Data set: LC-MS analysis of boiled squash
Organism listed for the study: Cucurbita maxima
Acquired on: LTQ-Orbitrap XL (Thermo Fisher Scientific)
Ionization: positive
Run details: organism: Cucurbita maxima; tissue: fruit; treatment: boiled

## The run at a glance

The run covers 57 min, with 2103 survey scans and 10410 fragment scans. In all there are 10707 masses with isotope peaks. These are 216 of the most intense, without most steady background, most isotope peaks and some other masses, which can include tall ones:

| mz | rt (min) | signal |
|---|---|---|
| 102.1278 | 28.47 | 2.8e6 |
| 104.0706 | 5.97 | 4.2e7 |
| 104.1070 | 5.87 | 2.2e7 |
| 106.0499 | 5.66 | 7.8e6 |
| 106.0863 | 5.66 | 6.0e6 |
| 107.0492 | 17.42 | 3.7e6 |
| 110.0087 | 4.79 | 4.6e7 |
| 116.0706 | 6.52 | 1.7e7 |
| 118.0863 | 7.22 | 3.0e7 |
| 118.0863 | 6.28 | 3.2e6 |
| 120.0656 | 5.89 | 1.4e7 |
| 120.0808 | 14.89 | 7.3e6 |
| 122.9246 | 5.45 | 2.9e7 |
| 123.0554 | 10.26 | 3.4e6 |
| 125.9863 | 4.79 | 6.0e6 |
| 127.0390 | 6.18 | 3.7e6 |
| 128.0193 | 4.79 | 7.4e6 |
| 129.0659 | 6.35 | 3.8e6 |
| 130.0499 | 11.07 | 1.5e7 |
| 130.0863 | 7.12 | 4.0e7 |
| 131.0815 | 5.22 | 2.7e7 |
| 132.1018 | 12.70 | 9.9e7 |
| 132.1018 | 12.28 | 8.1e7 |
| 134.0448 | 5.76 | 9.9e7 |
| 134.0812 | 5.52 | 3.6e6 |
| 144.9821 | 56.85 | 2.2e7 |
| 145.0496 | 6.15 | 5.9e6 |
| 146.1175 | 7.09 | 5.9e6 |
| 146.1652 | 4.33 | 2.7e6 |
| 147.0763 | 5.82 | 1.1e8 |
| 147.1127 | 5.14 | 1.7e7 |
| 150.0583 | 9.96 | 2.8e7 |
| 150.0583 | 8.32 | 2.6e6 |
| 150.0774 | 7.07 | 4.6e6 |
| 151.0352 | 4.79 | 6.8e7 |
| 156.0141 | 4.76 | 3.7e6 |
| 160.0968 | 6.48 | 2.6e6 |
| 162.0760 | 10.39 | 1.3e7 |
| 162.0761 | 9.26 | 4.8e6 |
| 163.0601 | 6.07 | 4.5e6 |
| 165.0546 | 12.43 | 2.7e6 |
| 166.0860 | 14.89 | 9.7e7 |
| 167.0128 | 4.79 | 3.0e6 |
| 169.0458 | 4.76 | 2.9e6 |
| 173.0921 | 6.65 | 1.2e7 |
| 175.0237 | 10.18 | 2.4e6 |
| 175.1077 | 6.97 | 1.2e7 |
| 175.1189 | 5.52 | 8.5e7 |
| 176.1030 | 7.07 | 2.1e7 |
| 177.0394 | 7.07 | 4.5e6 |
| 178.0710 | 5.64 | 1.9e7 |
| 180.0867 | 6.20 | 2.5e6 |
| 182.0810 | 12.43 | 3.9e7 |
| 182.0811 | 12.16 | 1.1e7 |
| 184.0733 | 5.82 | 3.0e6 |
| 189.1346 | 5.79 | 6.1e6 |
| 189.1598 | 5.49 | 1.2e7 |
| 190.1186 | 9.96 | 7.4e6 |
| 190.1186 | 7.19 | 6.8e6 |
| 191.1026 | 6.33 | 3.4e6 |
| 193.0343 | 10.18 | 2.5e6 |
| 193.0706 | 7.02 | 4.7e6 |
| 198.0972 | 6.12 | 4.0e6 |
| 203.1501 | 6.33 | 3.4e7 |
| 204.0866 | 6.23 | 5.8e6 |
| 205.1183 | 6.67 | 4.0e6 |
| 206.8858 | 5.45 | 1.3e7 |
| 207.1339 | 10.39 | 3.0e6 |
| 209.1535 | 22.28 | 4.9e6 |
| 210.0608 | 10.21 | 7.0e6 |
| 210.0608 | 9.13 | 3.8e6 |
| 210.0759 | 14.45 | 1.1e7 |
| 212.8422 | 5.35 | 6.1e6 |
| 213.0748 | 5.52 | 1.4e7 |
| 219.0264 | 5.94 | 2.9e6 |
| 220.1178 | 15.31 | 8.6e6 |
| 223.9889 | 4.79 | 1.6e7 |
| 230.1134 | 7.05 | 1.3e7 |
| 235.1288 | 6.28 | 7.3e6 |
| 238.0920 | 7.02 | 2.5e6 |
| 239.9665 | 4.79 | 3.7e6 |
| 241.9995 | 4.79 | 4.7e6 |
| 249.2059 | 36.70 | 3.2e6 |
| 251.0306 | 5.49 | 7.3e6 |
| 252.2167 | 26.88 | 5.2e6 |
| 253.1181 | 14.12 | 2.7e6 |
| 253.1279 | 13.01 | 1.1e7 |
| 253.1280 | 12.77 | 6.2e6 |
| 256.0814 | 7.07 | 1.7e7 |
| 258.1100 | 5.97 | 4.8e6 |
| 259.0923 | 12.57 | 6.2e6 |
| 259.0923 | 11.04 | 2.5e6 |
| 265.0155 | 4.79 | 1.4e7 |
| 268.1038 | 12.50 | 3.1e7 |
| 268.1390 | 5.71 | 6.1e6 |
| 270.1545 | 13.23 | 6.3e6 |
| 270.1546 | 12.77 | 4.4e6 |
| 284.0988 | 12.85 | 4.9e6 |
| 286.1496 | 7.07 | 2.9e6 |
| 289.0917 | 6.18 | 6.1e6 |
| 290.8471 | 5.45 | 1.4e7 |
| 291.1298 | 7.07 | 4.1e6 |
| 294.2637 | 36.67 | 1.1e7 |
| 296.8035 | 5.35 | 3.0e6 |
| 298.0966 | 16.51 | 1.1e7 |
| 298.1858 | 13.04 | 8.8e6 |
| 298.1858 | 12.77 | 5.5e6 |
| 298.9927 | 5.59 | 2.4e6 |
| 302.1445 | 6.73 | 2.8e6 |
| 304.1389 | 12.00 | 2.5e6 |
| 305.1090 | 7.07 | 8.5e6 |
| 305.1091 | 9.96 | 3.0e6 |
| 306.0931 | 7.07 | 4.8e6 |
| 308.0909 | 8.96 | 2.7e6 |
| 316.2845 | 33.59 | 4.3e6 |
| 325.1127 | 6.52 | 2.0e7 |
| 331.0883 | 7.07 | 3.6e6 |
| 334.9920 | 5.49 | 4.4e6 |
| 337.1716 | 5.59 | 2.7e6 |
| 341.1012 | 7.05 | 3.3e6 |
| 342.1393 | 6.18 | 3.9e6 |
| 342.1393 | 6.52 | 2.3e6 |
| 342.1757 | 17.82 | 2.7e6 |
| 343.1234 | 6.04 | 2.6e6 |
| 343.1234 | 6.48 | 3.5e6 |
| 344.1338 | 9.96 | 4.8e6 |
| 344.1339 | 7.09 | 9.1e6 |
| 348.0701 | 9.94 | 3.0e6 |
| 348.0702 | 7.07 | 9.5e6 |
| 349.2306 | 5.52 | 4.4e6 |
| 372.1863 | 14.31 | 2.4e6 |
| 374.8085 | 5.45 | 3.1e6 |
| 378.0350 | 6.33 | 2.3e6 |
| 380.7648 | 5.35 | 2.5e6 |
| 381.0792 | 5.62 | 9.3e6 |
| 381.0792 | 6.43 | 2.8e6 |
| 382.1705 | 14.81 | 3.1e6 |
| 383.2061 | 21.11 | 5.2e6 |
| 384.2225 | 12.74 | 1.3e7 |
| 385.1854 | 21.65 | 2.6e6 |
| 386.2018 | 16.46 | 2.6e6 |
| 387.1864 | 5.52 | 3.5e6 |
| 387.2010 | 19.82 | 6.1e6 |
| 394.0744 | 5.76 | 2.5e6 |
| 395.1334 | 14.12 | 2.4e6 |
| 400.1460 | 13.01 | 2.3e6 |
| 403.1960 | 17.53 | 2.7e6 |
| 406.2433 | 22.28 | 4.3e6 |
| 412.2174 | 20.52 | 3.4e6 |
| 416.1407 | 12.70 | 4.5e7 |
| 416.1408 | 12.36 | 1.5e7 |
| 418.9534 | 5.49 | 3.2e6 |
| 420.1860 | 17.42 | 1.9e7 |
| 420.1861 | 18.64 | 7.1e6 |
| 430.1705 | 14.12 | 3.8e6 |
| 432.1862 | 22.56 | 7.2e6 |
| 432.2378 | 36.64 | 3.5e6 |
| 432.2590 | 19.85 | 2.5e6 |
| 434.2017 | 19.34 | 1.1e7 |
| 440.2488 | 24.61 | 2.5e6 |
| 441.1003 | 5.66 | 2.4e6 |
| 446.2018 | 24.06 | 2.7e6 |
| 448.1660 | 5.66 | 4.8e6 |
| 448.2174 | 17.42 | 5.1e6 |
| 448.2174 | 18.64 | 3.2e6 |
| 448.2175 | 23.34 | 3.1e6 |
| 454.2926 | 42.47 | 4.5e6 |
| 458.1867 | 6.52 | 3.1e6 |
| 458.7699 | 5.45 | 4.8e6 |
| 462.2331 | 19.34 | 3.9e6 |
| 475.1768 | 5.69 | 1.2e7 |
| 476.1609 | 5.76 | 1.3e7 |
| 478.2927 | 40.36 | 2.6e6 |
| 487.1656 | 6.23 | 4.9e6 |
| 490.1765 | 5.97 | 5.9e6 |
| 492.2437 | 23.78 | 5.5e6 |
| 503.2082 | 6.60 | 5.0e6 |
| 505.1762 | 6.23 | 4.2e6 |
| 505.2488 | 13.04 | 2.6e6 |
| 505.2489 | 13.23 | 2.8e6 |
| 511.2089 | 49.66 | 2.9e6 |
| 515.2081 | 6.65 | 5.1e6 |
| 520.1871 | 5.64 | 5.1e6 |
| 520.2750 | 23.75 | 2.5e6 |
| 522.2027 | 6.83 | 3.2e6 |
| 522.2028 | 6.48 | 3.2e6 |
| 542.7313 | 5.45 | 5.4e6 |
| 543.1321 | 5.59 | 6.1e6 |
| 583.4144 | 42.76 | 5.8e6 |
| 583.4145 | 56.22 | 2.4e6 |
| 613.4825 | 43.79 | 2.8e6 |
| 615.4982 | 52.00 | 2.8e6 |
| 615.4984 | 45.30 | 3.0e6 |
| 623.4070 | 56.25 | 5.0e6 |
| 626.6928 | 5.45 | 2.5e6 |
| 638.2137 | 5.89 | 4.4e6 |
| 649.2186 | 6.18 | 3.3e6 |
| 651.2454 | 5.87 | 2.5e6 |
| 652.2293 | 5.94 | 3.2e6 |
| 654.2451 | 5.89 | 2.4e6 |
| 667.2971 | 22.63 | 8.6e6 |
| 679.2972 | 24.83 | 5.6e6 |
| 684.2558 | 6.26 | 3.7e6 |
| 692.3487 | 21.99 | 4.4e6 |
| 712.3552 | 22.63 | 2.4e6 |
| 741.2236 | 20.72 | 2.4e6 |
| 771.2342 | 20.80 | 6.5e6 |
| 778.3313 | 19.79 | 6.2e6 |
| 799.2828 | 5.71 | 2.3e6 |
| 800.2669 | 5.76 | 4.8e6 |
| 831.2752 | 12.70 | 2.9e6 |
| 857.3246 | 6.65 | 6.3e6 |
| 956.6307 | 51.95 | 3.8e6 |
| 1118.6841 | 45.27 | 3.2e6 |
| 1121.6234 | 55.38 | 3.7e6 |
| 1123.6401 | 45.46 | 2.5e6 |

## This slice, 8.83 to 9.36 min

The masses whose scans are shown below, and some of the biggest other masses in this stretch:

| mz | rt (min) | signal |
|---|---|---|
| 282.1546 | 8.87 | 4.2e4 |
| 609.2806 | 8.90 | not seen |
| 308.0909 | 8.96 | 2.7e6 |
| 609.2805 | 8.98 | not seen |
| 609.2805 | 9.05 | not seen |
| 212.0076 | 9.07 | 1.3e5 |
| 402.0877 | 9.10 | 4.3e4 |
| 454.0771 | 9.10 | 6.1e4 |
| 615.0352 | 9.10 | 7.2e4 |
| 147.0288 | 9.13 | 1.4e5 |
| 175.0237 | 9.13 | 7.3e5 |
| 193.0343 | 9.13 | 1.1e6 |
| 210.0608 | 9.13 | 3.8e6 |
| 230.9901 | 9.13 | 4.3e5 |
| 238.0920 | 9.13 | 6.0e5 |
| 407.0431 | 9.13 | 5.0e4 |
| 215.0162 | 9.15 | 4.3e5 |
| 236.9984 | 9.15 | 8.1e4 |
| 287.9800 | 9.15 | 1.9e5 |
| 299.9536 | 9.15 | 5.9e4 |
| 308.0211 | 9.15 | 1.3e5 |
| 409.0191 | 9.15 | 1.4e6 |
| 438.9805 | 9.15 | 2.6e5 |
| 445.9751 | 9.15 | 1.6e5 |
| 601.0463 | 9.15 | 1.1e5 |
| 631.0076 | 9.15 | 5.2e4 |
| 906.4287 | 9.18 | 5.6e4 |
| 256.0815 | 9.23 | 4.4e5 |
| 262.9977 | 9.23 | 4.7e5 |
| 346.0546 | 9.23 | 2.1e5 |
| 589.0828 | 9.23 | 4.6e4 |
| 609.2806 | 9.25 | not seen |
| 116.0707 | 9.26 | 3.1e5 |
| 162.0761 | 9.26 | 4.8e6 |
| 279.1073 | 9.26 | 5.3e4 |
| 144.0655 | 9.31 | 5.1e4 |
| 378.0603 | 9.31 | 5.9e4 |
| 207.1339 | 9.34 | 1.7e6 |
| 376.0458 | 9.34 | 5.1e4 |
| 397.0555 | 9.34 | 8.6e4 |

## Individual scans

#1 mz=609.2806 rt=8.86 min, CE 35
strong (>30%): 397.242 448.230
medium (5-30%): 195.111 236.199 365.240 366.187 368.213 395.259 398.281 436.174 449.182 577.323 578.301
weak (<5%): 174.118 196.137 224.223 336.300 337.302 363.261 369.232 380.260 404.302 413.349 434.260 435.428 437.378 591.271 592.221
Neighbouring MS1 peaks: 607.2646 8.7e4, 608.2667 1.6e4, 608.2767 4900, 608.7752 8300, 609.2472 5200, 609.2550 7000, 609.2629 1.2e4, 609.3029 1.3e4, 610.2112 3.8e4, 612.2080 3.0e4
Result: Best ion formula, uncertain: C33H41N2O9+. This scan alone may not settle the call. Estimated probability 0.88.
Fragment ions: 449.182 = C23H29O9+ (loss of C10H12N2) | 436.174 = C25H26NO6+ (loss of C8H15NO3) | 395.259 = C26H35O3+ | 366.187 = C26H24NO+ | 236.199 = C15H26NO+

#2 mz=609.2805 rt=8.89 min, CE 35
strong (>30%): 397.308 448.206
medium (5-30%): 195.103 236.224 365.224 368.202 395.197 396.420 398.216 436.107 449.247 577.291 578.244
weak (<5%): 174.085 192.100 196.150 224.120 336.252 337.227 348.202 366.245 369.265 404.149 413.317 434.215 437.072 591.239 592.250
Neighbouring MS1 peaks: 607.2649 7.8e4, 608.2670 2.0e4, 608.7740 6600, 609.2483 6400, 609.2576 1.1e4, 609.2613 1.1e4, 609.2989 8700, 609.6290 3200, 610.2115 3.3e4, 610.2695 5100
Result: Best ion formula, uncertain: C33H41N2O9+. This scan alone may not settle the call. Estimated probability 0.79.
Fragment ions: 578.244 = C32H36NO9+ (loss of CH5N) | 398.216 = C20H32NO7+ | 368.202 = C26H26NO+ | 366.245 = C24H32NO2+ | 195.103 = C11H15O3+

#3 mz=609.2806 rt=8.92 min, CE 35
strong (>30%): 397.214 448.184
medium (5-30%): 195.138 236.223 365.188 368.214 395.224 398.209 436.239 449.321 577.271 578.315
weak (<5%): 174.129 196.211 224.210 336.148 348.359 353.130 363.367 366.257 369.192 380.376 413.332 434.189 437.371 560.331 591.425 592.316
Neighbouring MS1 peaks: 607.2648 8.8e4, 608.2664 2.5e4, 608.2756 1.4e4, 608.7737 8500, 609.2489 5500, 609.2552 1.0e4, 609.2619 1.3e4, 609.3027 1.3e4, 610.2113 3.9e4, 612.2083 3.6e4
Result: Tentatively Reserpine, COC(=O)C1C2CC3c4[nH]c5cc(OC)ccc5c4CCN3CC2CC(OC(=O)c2cc(OC)c(OC)c(OC)c2)C1OC (C33H40N2O9, [M+H]+). Estimated probability 0.56.
Chance of each structure for C33H40N2O9 [M+H]+: Reserpine, COC(=O)C1C2CC3c4[nH]c5cc(OC)ccc5c4CCN3CC2CC(OC(=O)c2cc(OC)c(OC)c(OC)c2)C1OC: 0.56 | Methoserpidine, COC(=O)C1C2CC3c4[nH]c5ccc(OC)cc5c4CCN3CC2CC(OC(=O)c2cc(OC)c(OC)c(OC)c2)C1OC: 0.17 | COC(=O)C1=C(OC)C(OC(=O)c2cc(OC)c(OC)c(OC)c2)CC2CN3CCC4c5ccc(OC)cc5NC4C3CC12: 0.03 | other: 0.24
Fragment ions: 398.209 = C27H28NO2+ | 195.138 = C12H19O2+

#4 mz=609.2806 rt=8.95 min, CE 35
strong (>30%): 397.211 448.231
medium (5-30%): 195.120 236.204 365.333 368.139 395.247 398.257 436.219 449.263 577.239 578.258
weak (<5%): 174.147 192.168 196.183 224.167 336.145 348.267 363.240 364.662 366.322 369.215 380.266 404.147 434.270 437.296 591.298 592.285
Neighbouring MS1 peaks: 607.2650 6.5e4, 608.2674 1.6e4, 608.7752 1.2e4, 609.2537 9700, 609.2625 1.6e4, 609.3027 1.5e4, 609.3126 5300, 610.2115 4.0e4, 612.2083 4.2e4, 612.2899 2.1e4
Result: Tentatively Reserpine, COC(=O)C1C2CC3c4[nH]c5cc(OC)ccc5c4CCN3CC2CC(OC(=O)c2cc(OC)c(OC)c(OC)c2)C1OC (C33H40N2O9, [M+H]+). Estimated probability 0.56.
Chance of each structure for C33H40N2O9 [M+H]+: Reserpine, COC(=O)C1C2CC3c4[nH]c5cc(OC)ccc5c4CCN3CC2CC(OC(=O)c2cc(OC)c(OC)c(OC)c2)C1OC: 0.56 | Methoserpidine, COC(=O)C1C2CC3c4[nH]c5ccc(OC)cc5c4CCN3CC2CC(OC(=O)c2cc(OC)c(OC)c(OC)c2)C1OC: 0.07 | other: 0.37
Fragment ions: 397.211 = C23H29N2O4+ | 395.247 = C28H31N2+

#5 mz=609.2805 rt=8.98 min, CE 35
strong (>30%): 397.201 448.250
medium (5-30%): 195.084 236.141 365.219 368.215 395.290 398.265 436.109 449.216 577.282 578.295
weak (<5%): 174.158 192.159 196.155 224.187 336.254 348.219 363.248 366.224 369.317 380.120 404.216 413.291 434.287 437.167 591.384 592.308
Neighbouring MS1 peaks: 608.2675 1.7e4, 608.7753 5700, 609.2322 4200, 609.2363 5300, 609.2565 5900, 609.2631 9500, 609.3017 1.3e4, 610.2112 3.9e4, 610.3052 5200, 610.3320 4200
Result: Tentatively Reserpine, COC(=O)C1C2CC3c4[nH]c5cc(OC)ccc5c4CCN3CC2CC(OC(=O)c2cc(OC)c(OC)c(OC)c2)C1OC (C33H40N2O9, [M+H]+). This scan alone may not settle the call. Estimated probability 0.57.
Chance of each structure for C33H40N2O9 [M+H]+: Reserpine, COC(=O)C1C2CC3c4[nH]c5cc(OC)ccc5c4CCN3CC2CC(OC(=O)c2cc(OC)c(OC)c(OC)c2)C1OC: 0.57 | Methoserpidine, COC(=O)C1C2CC3c4[nH]c5ccc(OC)cc5c4CCN3CC2CC(OC(=O)c2cc(OC)c(OC)c(OC)c2)C1OC: 0.08 | other: 0.35
Fragment ions: 449.216 = C24H33O8+ (loss of C9H8N2O)

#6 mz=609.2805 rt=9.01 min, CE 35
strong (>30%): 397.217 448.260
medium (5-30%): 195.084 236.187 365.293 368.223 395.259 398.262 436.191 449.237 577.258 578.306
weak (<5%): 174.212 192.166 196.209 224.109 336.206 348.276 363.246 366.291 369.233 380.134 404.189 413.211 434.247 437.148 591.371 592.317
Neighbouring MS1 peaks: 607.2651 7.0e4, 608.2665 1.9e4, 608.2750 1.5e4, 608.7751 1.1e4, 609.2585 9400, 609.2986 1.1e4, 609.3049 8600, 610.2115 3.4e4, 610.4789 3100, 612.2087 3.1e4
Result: Tentatively Reserpine, COC(=O)C1C2CC3c4[nH]c5cc(OC)ccc5c4CCN3CC2CC(OC(=O)c2cc(OC)c(OC)c(OC)c2)C1OC or a related isomer (C33H40N2O9, [M+H]+). Estimated probability 0.52.
Chance of each structure for C33H40N2O9 [M+H]+: Reserpine, COC(=O)C1C2CC3c4[nH]c5cc(OC)ccc5c4CCN3CC2CC(OC(=O)c2cc(OC)c(OC)c(OC)c2)C1OC: 0.32 | Methoserpidine, COC(=O)C1C2CC3c4[nH]c5ccc(OC)cc5c4CCN3CC2CC(OC(=O)c2cc(OC)c(OC)c(OC)c2)C1OC: 0.08 | other: 0.60
Fragment ions: 577.258 = C32H37N2O8+ (loss of CH4O) | 395.259 = C26H35O3+ | 368.223 = C23H30NO3+ | 365.293 = C25H37N2+ | 236.187 = C11H26NO4+ | 195.084 = C7H15O6+

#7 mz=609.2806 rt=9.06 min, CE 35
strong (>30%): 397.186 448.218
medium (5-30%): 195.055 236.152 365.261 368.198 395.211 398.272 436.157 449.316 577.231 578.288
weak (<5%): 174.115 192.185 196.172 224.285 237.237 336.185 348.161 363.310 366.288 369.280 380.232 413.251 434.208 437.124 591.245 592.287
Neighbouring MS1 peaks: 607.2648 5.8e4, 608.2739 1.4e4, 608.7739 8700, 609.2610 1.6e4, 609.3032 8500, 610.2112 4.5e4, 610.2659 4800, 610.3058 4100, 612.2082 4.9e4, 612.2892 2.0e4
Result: Tentatively Reserpine, COC(=O)C1C2CC3c4[nH]c5cc(OC)ccc5c4CCN3CC2CC(OC(=O)c2cc(OC)c(OC)c(OC)c2)C1OC (C33H40N2O9, [M+H]+). This scan alone may not settle the call. Estimated probability 0.52.
Chance of each structure for C33H40N2O9 [M+H]+: Reserpine, COC(=O)C1C2CC3c4[nH]c5cc(OC)ccc5c4CCN3CC2CC(OC(=O)c2cc(OC)c(OC)c(OC)c2)C1OC: 0.52 | Methoserpidine, COC(=O)C1C2CC3c4[nH]c5ccc(OC)cc5c4CCN3CC2CC(OC(=O)c2cc(OC)c(OC)c(OC)c2)C1OC: 0.22 | other: 0.26
Fragment ions: 436.157 = C21H26NO9+ (loss of C12H15N) | 397.186 = C20H29O8+ | 395.211 = C27H27N2O+ | 195.055 = C12H7N2O+

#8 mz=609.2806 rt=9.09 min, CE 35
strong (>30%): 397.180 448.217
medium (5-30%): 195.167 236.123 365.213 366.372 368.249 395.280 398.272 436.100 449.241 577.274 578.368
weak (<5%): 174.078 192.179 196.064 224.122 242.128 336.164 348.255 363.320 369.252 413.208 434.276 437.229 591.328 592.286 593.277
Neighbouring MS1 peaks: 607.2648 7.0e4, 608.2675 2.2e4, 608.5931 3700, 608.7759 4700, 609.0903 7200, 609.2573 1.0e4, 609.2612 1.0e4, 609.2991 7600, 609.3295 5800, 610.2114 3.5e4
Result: Tentatively Reserpine, COC(=O)C1C2CC3c4[nH]c5cc(OC)ccc5c4CCN3CC2CC(OC(=O)c2cc(OC)c(OC)c(OC)c2)C1OC (C33H40N2O9, [M+H]+). This scan alone may not settle the call. Estimated probability 0.52.
Chance of each structure for C33H40N2O9 [M+H]+: Reserpine, COC(=O)C1C2CC3c4[nH]c5cc(OC)ccc5c4CCN3CC2CC(OC(=O)c2cc(OC)c(OC)c(OC)c2)C1OC: 0.52 | Methoserpidine, COC(=O)C1C2CC3c4[nH]c5ccc(OC)cc5c4CCN3CC2CC(OC(=O)c2cc(OC)c(OC)c(OC)c2)C1OC: 0.12 | other: 0.36
Fragment ions: 436.100 = C23H18NO8+ (loss of C10H23NO) | 397.180 = C27H25O3+ | 365.213 = C24H29O3+

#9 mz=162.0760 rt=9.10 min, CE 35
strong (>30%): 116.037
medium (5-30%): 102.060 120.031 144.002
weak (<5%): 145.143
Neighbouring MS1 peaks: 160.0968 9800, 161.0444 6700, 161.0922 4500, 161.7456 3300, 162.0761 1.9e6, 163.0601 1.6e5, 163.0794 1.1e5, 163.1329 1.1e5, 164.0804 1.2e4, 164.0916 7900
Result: Best ion formula, uncertain: C6H12NO4+. This scan alone may not settle the call. Some main peaks are unassigned, so the spectrum may be mixed.

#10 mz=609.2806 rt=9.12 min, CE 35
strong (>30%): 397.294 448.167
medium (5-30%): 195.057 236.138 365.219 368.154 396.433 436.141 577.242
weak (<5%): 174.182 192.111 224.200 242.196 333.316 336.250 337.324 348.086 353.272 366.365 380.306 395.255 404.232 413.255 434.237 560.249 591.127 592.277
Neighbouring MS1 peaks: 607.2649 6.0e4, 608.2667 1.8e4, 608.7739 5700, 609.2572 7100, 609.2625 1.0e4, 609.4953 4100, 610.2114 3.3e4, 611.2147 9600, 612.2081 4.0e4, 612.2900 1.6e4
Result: Best ion formula, uncertain: C33H41N2O9+. This scan alone may not settle the call. Estimated probability 0.80.
Chance of each structure for C33H40N2O9 [M+H]+: Reserpine, COC(=O)C1C2CC3c4[nH]c5cc(OC)ccc5c4CCN3CC2CC(OC(=O)c2cc(OC)c(OC)c(OC)c2)C1OC: 0.07 | Methoserpidine, COC(=O)C1C2CC3c4[nH]c5ccc(OC)cc5c4CCN3CC2CC(OC(=O)c2cc(OC)c(OC)c(OC)c2)C1OC: 0.03 | other: 0.90
Fragment ions: 436.141 = C24H22NO7+ (loss of C9H19NO2) | 195.057 = C12H7N2O+

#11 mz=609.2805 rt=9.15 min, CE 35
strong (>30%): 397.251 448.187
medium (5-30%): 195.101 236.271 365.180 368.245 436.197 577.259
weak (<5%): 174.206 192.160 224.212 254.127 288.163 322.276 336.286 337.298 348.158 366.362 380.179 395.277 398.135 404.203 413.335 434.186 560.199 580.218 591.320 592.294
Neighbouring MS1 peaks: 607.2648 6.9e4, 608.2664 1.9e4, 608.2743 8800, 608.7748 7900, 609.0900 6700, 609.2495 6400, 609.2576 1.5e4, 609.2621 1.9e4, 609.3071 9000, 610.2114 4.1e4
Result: Tentatively Reserpine, COC(=O)C1C2CC3c4[nH]c5cc(OC)ccc5c4CCN3CC2CC(OC(=O)c2cc(OC)c(OC)c(OC)c2)C1OC (C33H40N2O9, [M+H]+). This scan alone may not settle the call. Estimated probability 0.54.
Chance of each structure for C33H40N2O9 [M+H]+: Reserpine, COC(=O)C1C2CC3c4[nH]c5cc(OC)ccc5c4CCN3CC2CC(OC(=O)c2cc(OC)c(OC)c(OC)c2)C1OC: 0.54 | Methoserpidine, COC(=O)C1C2CC3c4[nH]c5ccc(OC)cc5c4CCN3CC2CC(OC(=O)c2cc(OC)c(OC)c(OC)c2)C1OC: 0.07 | other: 0.39
Fragment ions: 577.259 = C32H37N2O8+ (loss of CH4O) | 436.197 = C22H30NO8+ (loss of C11H11NO) | 368.245 = C20H34NO5+ | 365.180 = C16H29O9+ | 195.101 = C11H15O3+

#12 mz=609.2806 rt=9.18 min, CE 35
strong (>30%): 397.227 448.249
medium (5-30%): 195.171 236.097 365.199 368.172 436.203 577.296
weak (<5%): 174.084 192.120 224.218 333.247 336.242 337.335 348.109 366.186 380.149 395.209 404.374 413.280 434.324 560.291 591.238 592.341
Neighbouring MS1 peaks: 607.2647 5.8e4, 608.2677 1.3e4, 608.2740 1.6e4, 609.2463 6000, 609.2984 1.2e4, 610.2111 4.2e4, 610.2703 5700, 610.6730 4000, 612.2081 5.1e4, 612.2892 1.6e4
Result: Tentatively Reserpine, COC(=O)C1C2CC3c4[nH]c5cc(OC)ccc5c4CCN3CC2CC(OC(=O)c2cc(OC)c(OC)c(OC)c2)C1OC (C33H40N2O9, [M+H]+). This scan alone may not settle the call. Estimated probability 0.56.
Chance of each structure for C33H40N2O9 [M+H]+: Reserpine, COC(=O)C1C2CC3c4[nH]c5cc(OC)ccc5c4CCN3CC2CC(OC(=O)c2cc(OC)c(OC)c(OC)c2)C1OC: 0.56 | Methoserpidine, COC(=O)C1C2CC3c4[nH]c5ccc(OC)cc5c4CCN3CC2CC(OC(=O)c2cc(OC)c(OC)c(OC)c2)C1OC: 0.08 | other: 0.36
Fragment ions: 448.249 = C28H34NO4+ (loss of C5H7NO5) | 397.227 = C27H29N2O+ | 368.172 = C18H26NO7+

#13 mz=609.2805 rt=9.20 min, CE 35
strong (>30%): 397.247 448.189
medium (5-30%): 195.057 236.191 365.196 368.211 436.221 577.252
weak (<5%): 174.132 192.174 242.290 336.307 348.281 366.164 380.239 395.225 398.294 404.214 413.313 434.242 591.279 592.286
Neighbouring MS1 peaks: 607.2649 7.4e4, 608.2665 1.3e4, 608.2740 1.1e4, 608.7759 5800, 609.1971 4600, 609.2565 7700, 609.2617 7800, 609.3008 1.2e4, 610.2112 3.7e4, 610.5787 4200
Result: Tentatively Reserpine, COC(=O)C1C2CC3c4[nH]c5cc(OC)ccc5c4CCN3CC2CC(OC(=O)c2cc(OC)c(OC)c(OC)c2)C1OC or a related isomer (C33H40N2O9, [M+H]+). Estimated probability 0.67.
Chance of each structure for C33H40N2O9 [M+H]+: Reserpine, COC(=O)C1C2CC3c4[nH]c5cc(OC)ccc5c4CCN3CC2CC(OC(=O)c2cc(OC)c(OC)c(OC)c2)C1OC: 0.44 | Methoserpidine, COC(=O)C1C2CC3c4[nH]c5ccc(OC)cc5c4CCN3CC2CC(OC(=O)c2cc(OC)c(OC)c(OC)c2)C1OC: 0.22 | other: 0.34
Fragment ions: 577.252 = C32H37N2O8+ (loss of CH4O) | 448.189 = C30H26NO3+ | 365.196 = C20H29O6+ | 195.057 = C12H7N2O+

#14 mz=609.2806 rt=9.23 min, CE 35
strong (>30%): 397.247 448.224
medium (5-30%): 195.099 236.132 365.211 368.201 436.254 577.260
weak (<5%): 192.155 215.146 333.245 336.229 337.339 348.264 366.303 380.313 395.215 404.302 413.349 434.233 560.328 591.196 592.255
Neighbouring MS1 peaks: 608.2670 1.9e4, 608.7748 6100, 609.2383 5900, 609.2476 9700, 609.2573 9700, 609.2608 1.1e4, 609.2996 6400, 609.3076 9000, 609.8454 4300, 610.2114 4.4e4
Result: Tentatively Reserpine, COC(=O)C1C2CC3c4[nH]c5cc(OC)ccc5c4CCN3CC2CC(OC(=O)c2cc(OC)c(OC)c(OC)c2)C1OC (C33H40N2O9, [M+H]+). This scan alone may not settle the call. Estimated probability 0.56.
Chance of each structure for C33H40N2O9 [M+H]+: Reserpine, COC(=O)C1C2CC3c4[nH]c5cc(OC)ccc5c4CCN3CC2CC(OC(=O)c2cc(OC)c(OC)c(OC)c2)C1OC: 0.56 | Methoserpidine, COC(=O)C1C2CC3c4[nH]c5ccc(OC)cc5c4CCN3CC2CC(OC(=O)c2cc(OC)c(OC)c(OC)c2)C1OC: 0.07 | other: 0.37
Fragment ions: 577.260 = C32H37N2O8+ (loss of CH4O) | 368.201 = C26H26NO+ | 195.099 = C6H15N2O5+

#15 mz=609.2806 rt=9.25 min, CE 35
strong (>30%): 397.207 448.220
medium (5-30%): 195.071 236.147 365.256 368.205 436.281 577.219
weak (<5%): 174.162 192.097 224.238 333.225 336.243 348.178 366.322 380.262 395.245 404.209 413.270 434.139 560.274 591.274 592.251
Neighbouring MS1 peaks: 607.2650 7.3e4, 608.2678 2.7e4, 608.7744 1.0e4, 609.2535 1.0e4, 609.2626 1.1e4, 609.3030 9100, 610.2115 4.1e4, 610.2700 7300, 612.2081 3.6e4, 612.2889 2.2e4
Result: Tentatively Reserpine, COC(=O)C1C2CC3c4[nH]c5cc(OC)ccc5c4CCN3CC2CC(OC(=O)c2cc(OC)c(OC)c(OC)c2)C1OC or a related isomer (C33H40N2O9, [M+H]+). Estimated probability 0.67.
Chance of each structure for C33H40N2O9 [M+H]+: Reserpine, COC(=O)C1C2CC3c4[nH]c5cc(OC)ccc5c4CCN3CC2CC(OC(=O)c2cc(OC)c(OC)c(OC)c2)C1OC: 0.44 | Methoserpidine, COC(=O)C1C2CC3c4[nH]c5ccc(OC)cc5c4CCN3CC2CC(OC(=O)c2cc(OC)c(OC)c(OC)c2)C1OC: 0.12 | other: 0.44
Fragment ions: 436.281 = C28H38NO3+ (loss of C5H3NO6) | 368.205 = C19H30NO6+ | 236.147 = C10H22NO5+

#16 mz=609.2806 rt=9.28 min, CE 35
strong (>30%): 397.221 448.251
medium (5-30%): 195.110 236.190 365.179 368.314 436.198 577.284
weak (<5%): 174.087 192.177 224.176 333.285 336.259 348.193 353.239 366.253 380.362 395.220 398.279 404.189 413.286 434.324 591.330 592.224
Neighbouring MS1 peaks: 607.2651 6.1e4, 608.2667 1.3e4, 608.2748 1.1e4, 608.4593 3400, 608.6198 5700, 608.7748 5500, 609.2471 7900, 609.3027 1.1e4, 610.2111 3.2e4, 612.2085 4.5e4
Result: Tentatively Reserpine, COC(=O)C1C2CC3c4[nH]c5cc(OC)ccc5c4CCN3CC2CC(OC(=O)c2cc(OC)c(OC)c(OC)c2)C1OC (C33H40N2O9, [M+H]+). This scan alone may not settle the call. Estimated probability 0.54.
Chance of each structure for C33H40N2O9 [M+H]+: Reserpine, COC(=O)C1C2CC3c4[nH]c5cc(OC)ccc5c4CCN3CC2CC(OC(=O)c2cc(OC)c(OC)c(OC)c2)C1OC: 0.54 | Methoserpidine, COC(=O)C1C2CC3c4[nH]c5ccc(OC)cc5c4CCN3CC2CC(OC(=O)c2cc(OC)c(OC)c(OC)c2)C1OC: 0.07 | other: 0.39
Fragment ions: 436.198 = C22H30NO8+ (loss of C11H11NO) | 365.179 = C16H29O9+

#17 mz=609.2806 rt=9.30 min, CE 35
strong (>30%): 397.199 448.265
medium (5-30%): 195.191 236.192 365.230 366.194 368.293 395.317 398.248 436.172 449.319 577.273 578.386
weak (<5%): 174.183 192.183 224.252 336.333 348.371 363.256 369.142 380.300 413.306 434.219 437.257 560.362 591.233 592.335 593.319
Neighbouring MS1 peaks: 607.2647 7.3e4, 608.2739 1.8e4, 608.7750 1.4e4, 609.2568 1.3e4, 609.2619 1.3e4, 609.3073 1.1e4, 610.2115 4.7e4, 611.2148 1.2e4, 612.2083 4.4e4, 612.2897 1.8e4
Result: Tentatively Reserpine, COC(=O)C1C2CC3c4[nH]c5cc(OC)ccc5c4CCN3CC2CC(OC(=O)c2cc(OC)c(OC)c(OC)c2)C1OC (C33H40N2O9, [M+H]+). This scan alone may not settle the call. Estimated probability 0.58.
Chance of each structure for C33H40N2O9 [M+H]+: Reserpine, COC(=O)C1C2CC3c4[nH]c5cc(OC)ccc5c4CCN3CC2CC(OC(=O)c2cc(OC)c(OC)c(OC)c2)C1OC: 0.58 | other: 0.42
Fragment ions: 398.248 = C28H32NO+

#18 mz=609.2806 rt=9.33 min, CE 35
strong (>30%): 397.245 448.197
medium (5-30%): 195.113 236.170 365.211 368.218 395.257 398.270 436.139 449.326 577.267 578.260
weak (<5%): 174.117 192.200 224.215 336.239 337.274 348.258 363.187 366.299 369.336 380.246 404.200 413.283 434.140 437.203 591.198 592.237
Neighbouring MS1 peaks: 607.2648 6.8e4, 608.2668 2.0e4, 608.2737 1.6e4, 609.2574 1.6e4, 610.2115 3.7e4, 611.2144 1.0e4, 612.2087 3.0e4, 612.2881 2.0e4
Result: Tentatively Reserpine, COC(=O)C1C2CC3c4[nH]c5cc(OC)ccc5c4CCN3CC2CC(OC(=O)c2cc(OC)c(OC)c(OC)c2)C1OC (C33H40N2O9, [M+H]+). This scan alone may not settle the call. Estimated probability 0.57.
Chance of each structure for C33H40N2O9 [M+H]+: Reserpine, COC(=O)C1C2CC3c4[nH]c5cc(OC)ccc5c4CCN3CC2CC(OC(=O)c2cc(OC)c(OC)c(OC)c2)C1OC: 0.57 | other: 0.43
Fragment ions: 448.197 = C23H30NO8+ (loss of C10H11NO) | 436.139 = C24H22NO7+ (loss of C9H19NO2) | 398.270 = C25H36NO3+ | 365.211 = C24H29O3+ | 195.113 = C10H15N2O2+

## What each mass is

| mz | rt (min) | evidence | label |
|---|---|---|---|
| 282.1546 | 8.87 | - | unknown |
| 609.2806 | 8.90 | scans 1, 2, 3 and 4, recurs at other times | tentatively Reserpine, C33H40N2O9 [M+H]+, often an added standard (not in the survey scan, so doubtful) (perhaps background, or a peak's tail) |
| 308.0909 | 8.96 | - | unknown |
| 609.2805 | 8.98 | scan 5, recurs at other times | tentatively Reserpine, C33H40N2O9 [M+H]+, often an added standard (not in the survey scan, so doubtful) (perhaps background, or a peak's tail) |
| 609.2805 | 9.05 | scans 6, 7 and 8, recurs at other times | tentatively Reserpine or an isomer, C33H40N2O9 [M+H]+, often an added standard (not in the survey scan, so doubtful) (perhaps background, or a peak's tail) |
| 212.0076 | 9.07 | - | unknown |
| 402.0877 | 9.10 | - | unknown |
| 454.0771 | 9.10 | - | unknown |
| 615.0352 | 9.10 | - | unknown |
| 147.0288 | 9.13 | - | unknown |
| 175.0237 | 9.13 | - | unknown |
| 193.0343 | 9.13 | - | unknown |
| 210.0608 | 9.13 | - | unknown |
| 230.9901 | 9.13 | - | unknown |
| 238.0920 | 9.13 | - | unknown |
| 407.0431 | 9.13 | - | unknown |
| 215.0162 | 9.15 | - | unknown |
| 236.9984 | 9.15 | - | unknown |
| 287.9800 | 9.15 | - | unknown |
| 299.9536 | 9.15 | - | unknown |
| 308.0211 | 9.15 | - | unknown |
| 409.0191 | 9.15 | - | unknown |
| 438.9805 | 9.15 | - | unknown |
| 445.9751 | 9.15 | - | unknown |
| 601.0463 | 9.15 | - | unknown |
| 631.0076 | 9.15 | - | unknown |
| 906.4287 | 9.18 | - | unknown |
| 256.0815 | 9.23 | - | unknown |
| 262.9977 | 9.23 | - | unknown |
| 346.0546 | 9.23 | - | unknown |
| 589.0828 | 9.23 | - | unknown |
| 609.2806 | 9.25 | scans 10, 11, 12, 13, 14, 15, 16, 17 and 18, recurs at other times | tentatively Reserpine, C33H40N2O9 [M+H]+, often an added standard (not in the survey scan, so doubtful) (perhaps background, or a peak's tail) |
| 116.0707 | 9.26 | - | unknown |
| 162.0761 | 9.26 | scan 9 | tentatively C6H12NO4+ (the spectrum may be mixed) |
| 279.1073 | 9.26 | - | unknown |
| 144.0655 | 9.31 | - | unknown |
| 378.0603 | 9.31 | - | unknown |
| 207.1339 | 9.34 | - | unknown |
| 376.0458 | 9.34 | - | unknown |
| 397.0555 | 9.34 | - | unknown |